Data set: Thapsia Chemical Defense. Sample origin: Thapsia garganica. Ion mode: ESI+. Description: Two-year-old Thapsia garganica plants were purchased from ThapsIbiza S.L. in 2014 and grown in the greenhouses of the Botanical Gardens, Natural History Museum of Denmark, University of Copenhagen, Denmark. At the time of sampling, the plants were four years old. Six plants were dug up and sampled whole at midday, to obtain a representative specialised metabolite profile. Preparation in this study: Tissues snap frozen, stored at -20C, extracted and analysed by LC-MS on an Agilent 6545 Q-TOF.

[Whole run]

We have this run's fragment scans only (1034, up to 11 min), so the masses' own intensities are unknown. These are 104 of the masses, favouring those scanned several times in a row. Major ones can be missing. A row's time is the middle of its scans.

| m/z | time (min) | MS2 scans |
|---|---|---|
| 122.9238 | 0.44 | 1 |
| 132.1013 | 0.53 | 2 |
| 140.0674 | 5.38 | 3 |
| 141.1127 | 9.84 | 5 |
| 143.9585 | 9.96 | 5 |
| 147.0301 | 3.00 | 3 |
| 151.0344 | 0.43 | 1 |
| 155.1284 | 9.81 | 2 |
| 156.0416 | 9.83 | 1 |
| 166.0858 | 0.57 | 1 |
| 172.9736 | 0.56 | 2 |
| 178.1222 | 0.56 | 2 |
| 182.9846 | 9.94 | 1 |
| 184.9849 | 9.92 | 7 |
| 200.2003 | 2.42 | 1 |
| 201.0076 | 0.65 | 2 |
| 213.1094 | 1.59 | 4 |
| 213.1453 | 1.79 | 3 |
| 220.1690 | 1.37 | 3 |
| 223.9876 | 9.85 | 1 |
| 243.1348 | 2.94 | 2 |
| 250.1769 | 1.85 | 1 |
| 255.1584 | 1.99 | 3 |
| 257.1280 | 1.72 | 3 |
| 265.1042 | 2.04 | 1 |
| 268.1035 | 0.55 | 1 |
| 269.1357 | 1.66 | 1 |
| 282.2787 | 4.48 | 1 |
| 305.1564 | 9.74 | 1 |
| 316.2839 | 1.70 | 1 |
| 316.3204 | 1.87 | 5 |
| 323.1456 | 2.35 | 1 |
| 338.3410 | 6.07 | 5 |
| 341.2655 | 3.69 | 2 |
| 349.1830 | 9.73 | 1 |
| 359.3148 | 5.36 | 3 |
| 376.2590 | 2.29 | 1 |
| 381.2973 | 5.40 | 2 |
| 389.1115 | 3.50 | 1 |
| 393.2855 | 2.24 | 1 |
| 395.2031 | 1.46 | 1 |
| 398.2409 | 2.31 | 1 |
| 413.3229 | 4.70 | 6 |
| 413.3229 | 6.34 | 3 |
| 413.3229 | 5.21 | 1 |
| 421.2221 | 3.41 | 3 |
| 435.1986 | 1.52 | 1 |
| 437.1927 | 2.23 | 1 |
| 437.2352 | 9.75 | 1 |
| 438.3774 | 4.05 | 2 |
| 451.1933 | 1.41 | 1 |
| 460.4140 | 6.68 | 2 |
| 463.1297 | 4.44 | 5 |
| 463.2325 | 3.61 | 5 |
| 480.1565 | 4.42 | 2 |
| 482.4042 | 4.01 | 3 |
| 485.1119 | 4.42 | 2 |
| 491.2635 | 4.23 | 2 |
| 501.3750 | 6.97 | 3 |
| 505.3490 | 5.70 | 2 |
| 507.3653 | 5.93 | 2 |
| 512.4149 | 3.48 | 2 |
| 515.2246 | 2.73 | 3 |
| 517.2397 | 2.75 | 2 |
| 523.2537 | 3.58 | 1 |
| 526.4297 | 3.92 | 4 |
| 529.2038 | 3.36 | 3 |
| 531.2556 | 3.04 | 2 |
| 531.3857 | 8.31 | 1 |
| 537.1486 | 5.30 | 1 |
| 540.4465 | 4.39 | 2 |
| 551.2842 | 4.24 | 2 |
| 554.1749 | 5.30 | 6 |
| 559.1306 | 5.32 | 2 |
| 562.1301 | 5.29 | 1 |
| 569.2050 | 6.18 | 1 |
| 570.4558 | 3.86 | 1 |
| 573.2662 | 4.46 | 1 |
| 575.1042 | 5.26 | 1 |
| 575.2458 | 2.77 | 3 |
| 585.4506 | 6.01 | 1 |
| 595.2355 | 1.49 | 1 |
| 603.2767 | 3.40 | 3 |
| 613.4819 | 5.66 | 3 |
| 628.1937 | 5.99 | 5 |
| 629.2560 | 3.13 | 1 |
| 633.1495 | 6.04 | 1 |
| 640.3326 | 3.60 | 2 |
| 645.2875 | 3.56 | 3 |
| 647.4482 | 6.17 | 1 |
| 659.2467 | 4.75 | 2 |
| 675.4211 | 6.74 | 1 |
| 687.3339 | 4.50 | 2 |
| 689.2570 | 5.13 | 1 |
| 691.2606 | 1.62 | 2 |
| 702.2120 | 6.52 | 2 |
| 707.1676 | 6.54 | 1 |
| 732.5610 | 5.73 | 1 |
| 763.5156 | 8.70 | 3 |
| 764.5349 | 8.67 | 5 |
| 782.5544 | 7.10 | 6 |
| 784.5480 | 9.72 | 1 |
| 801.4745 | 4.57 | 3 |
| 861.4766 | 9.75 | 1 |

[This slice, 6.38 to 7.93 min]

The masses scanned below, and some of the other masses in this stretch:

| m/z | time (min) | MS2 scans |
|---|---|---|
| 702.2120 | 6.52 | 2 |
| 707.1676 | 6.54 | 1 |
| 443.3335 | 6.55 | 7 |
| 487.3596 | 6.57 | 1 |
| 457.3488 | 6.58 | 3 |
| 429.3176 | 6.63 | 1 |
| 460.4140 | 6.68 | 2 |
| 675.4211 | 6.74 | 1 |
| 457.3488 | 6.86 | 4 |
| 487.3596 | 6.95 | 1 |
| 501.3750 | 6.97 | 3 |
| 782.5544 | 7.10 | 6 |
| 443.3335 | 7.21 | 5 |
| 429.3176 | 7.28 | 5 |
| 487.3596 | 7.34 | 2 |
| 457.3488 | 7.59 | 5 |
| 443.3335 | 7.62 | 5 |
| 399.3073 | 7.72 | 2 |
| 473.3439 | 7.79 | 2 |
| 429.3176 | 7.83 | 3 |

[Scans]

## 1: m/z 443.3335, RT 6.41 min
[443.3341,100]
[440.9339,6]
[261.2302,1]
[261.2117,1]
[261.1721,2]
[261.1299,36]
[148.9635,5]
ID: Tentative composition C23H48NaO6+. Estimated probability 0.52.
Ranked candidates for C23H48O6 [M+Na]+:
0.25 2-[2-[2-[2-(2-tridecoxyethoxy)ethoxy]ethoxy]ethoxy]ethanol, CCCCCCCCCCCCCOCCOCCOCCOCCOCCO
0.75 none of these
Peaks:
261.1299: C10H22NaO6+ loss of C13H26
443.3341: C23H48NaO6+ precursor

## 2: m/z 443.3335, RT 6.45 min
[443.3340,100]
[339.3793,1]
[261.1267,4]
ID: Tentative composition C23H48NaO6+. This scan alone may not settle the call.

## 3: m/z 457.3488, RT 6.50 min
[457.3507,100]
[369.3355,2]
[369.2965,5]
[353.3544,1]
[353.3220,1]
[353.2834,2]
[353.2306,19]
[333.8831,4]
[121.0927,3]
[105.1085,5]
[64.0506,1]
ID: Tentative composition C24H50NaO6+. This scan alone may not settle the call.

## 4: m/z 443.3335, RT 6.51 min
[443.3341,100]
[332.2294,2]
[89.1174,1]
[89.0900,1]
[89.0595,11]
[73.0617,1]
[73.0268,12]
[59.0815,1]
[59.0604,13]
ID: Tentative composition C23H48NaO6+. This scan alone may not settle the call.

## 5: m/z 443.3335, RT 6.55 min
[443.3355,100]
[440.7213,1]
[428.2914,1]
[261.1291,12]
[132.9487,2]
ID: Tentative composition C23H48NaO6+. Estimated probability 0.79. Likely class: Organooxygen compounds.
Ranked candidates for C23H48O6 [M+Na]+:
0.29 2-[2-[2-[2-(2-tridecoxyethoxy)ethoxy]ethoxy]ethoxy]ethanol, CCCCCCCCCCCCCOCCOCCOCCOCCOCCO
0.04 CC(C)CCCCCCCCCCOCCOCCOCCOCCOCCO
0.67 none of these
Peaks:
261.1291: C10H22NaO6+ loss of C13H26
443.3355: C23H48NaO6+ precursor

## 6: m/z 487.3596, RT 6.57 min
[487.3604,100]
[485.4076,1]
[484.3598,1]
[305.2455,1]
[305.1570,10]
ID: [M+Na]+ of C25H52O7; a weak lead is CCCCCCCCCCCCCOCCOCCOCCOCCOCCOCCO or something close to it. Estimated probability 0.53. Likely class: Organooxygen compounds.
Peaks:
305.1570: C12H26NaO7+ loss of C13H26
487.3604: C25H52NaO7+ precursor

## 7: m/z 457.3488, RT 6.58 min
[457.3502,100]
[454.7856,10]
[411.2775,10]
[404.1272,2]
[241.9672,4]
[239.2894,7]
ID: Tentative composition C24H50NaO6+. This scan alone may not settle the call.

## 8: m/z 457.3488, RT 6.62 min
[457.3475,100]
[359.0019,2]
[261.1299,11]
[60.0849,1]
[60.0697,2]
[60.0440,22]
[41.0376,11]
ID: Tentative composition C24H50NaO6+. This scan alone may not settle the call.

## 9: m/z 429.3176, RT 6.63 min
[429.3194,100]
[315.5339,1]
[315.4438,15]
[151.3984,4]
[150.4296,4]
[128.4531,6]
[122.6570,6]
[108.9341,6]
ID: Tentative composition C22H46NaO6+. This scan alone may not settle the call.

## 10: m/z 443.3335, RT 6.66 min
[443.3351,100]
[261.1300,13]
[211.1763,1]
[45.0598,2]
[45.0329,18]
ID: Tentative composition C23H48NaO6+. Estimated probability 0.51.
Ranked candidates for C23H48O6 [M+Na]+:
0.28 2-[2-[2-[2-(2-tridecoxyethoxy)ethoxy]ethoxy]ethoxy]ethanol, CCCCCCCCCCCCCOCCOCCOCCOCCOCCO
0.72 none of these
Peaks:
45.0329: C2H5O+
261.1300: C10H22NaO6+ loss of C13H26
443.3351: C23H48NaO6+ precursor

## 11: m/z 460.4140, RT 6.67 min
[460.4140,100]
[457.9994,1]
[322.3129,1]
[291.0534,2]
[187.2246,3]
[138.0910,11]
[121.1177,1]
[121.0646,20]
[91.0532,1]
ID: Likely N-Docosanoyltyramine, CCCCCCCCCCCCCCCCCCCCCC(=O)NCCc1ccc(O)cc1 or a close isomer (C30H53NO2, [M+H]+). Estimated probability 0.75. Likely class: Phenols.
Ranked candidates for C30H53NO2 [M+H]+:
0.44 N-Docosanoyltyramine, CCCCCCCCCCCCCCCCCCCCCC(=O)NCCc1ccc(O)cc1
0.56 none of these
Peaks:
91.0532: C7H7+
121.0646: C8H9O+
138.0910: C8H12NO+
460.4140: C30H54NO2+ precursor

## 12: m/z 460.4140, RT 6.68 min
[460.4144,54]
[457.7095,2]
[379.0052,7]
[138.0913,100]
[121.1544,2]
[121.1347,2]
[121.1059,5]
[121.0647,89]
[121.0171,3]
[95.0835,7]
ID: Likely N-Docosanoyltyramine, CCCCCCCCCCCCCCCCCCCCCC(=O)NCCc1ccc(O)cc1 or a close isomer (C30H53NO2, [M+H]+). Estimated probability 0.76. Likely class: Phenols.
Ranked candidates for C30H53NO2 [M+H]+:
0.45 N-Docosanoyltyramine, CCCCCCCCCCCCCCCCCCCCCC(=O)NCCc1ccc(O)cc1
0.55 none of these
Peaks:
121.0647: C8H9O+
138.0913: C8H12NO+
460.4144: C30H54NO2+ precursor

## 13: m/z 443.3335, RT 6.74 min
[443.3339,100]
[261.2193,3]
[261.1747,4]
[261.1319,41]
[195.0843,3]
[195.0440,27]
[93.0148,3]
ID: Composition C23H48NaO6+; not identified further. This scan alone may not settle the call. Estimated probability 0.91.
Ranked candidates for C23H48O6 [M+Na]+:
0.12 2-[2-[2-[2-(2-tridecoxyethoxy)ethoxy]ethoxy]ethoxy]ethanol, CCCCCCCCCCCCCOCCOCCOCCOCCOCCO
0.07 CCCCCCCCC(CCCC)OCCOCCOCCOCCOCCO
0.05 CCCCCCCC(CCCCC)OCCOCCOCCOCCOCCO
0.04 CC(C)CCCCCCCCCCOCCOCCOCCOCCOCCO
0.03 CCCCCCCCCC(CCC)OCCOCCOCCOCCOCCO
0.69 none of these
Peaks:
195.0843: C7H15O6+
261.1319: C10H22NaO6+ loss of C13H26
443.3339: C23H48NaO6+ precursor

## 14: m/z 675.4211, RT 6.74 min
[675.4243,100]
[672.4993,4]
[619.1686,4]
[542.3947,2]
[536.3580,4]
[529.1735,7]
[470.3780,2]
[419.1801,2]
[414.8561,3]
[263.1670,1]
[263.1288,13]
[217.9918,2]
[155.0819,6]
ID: Ion C40H60NaO7+, likely [M+Na]+ of C40H60O7; structure open. Another ion of the same compound would help confirm this. Estimated probability 0.71.
Peaks:
263.1288: C15H19O4+
419.1801: C24H28NaO5+
675.4243: C40H60NaO7+ precursor

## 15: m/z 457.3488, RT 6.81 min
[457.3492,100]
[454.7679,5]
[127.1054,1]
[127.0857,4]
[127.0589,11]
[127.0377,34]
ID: Tentative composition C24H50NaO6+. This scan alone may not settle the call. Estimated probability 0.76.
Ranked candidates for C24H50O6 [M+Na]+:
0.16 CCCCCCCCCCCCCCOCCOCCOCCOCCOCCO
0.84 none of these
Peaks:
127.0377: C6H7O3+
457.3492: C24H50NaO6+ precursor

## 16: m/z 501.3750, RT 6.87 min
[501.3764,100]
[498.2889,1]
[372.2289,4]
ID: Tentative composition C26H54NaO7+. This scan alone may not settle the call.

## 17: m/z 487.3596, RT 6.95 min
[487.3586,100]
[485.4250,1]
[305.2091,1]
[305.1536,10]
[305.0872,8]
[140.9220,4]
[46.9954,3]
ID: Tentative composition C25H52NaO7+. This scan alone may not settle the call.

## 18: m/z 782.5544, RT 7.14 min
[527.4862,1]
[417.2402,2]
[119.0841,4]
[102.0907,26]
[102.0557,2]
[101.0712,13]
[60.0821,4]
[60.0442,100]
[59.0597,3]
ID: By mass alone: 101.0712 C4H9N2O+, 60.0442 C2H6NO+. No confident formula. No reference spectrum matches.

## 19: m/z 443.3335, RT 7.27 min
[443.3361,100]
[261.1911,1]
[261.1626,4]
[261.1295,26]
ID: Tentative composition C23H48NaO6+. This scan alone may not settle the call. Estimated probability 0.86.
Ranked candidates for C23H48O6 [M+Na]+:
0.22 2-[2-[2-[2-(2-tridecoxyethoxy)ethoxy]ethoxy]ethoxy]ethanol, CCCCCCCCCCCCCOCCOCCOCCOCCOCCO
0.04 CC(C)CCCCCCCCCCOCCOCCOCCOCCOCCO
0.03 CCCCCCCCCC(CCC)OCCOCCOCCOCCOCCO
0.71 none of these
Peaks:
261.1295: C10H22NaO6+ loss of C13H26
443.3361: C23H48NaO6+ precursor

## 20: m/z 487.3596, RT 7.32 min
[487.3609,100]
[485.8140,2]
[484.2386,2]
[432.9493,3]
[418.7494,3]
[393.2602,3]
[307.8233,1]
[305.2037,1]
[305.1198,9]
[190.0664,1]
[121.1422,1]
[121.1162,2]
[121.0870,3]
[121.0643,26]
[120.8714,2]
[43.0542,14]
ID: Tentative composition C25H52NaO7+. This scan alone may not settle the call. Estimated probability 0.70.
Ranked candidates for C25H52O7 [M+Na]+:
0.28 CCCCCCCCCCCCCOCCOCCOCCOCCOCCOCCO
0.04 CC(C)CCCCCCCCCCOCCOCCOCCOCCOCCOCCO
0.68 none of these
Peaks:
43.0542: C3H7+
121.0643: C8H9O+
487.3609: C25H52NaO7+ precursor

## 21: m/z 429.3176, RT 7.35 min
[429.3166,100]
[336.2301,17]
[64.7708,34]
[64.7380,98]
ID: Tentative composition C22H46NaO6+. This scan alone may not settle the call. Some main peaks are unassigned, so the spectrum may be mixed.

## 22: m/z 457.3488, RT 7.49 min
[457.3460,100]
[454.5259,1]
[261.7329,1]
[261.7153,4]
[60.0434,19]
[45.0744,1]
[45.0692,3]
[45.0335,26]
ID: Tentative composition C24H50NaO6+. This scan alone may not settle the call. Estimated probability 0.69.
Ranked candidates for C24H50O6 [M+Na]+:
0.22 CCCCCCCCCCCCCCOCCOCCOCCOCCOCCO
0.78 none of these
Peaks:
45.0335: C2H5O+
45.0692: C3H9+
457.3460: C24H50NaO6+ precursor

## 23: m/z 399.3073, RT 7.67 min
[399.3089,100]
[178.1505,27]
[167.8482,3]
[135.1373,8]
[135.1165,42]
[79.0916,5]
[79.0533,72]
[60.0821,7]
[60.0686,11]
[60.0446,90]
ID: By mass alone: 135.1165 C10H15+, 60.0446 C2H6NO+. No confident formula. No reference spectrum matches.

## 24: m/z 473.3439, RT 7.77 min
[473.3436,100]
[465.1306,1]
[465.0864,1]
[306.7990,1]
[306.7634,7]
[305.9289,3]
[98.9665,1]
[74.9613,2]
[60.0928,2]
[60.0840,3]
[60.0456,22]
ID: Tentative composition C24H50NaO7+. This scan alone may not settle the call.

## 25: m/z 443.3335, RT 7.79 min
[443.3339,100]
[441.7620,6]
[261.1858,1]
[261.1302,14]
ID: Tentative composition C23H48NaO6+. Estimated probability 0.61.
Ranked candidates for C23H48O6 [M+Na]+:
0.37 2-[2-[2-[2-(2-tridecoxyethoxy)ethoxy]ethoxy]ethoxy]ethanol, CCCCCCCCCCCCCOCCOCCOCCOCCOCCO
0.63 none of these
Peaks:
261.1302: C10H22NaO6+ loss of C13H26
443.3339: C23H48NaO6+ precursor

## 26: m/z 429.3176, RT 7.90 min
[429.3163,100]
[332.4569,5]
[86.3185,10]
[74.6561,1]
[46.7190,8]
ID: Tentative composition C22H46NaO6+. This scan alone may not settle the call.

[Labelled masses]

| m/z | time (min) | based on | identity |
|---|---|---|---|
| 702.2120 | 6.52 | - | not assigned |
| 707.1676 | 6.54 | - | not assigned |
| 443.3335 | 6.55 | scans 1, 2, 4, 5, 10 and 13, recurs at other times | tentatively C23H48NaO6+ (perhaps background, or a peak's tail) |
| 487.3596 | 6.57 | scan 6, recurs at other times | tentatively CCCCCCCCCCCCCOCCOCCOCCOCCOCCOCCO or an isomer, C25H52O7 [M+Na]+, usually a lab contaminant (perhaps background, or a peak's tail) |
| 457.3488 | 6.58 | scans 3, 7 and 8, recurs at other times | tentatively C24H50NaO6+ (perhaps background, or a peak's tail) |
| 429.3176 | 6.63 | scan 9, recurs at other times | tentatively C22H46NaO6+ (perhaps background, or a peak's tail) |
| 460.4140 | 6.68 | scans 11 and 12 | likely N-Docosanoyltyramine or an isomer, C30H53NO2 [M+H]+ |
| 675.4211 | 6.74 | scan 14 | probably C40H60O7 [M+Na]+ |
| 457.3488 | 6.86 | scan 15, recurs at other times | tentatively C24H50NaO6+ (perhaps background, or a peak's tail) |
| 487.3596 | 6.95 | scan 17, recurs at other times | tentatively C25H52NaO7+ (perhaps background, or a peak's tail) |
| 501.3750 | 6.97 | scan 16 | tentatively C26H54NaO7+ |
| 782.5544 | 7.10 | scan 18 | not assigned |
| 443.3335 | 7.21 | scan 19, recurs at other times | tentatively C23H48NaO6+ (perhaps background, or a peak's tail) |
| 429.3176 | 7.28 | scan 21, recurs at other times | tentatively C22H46NaO6+ (the spectrum may be mixed) (perhaps background, or a peak's tail) |
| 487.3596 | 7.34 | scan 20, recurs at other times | tentatively C25H52NaO7+ (perhaps background, or a peak's tail) |
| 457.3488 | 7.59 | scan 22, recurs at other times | tentatively C24H50NaO6+ (perhaps background, or a peak's tail) |
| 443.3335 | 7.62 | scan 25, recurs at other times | tentatively C23H48NaO6+ (perhaps background, or a peak's tail) |
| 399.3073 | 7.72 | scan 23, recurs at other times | not assigned (perhaps background, or a peak's tail) |
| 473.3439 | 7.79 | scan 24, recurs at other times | tentatively C24H50NaO7+ (perhaps background, or a peak's tail) |
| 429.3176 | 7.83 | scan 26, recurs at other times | tentatively C22H46NaO6+ (perhaps background, or a peak's tail) |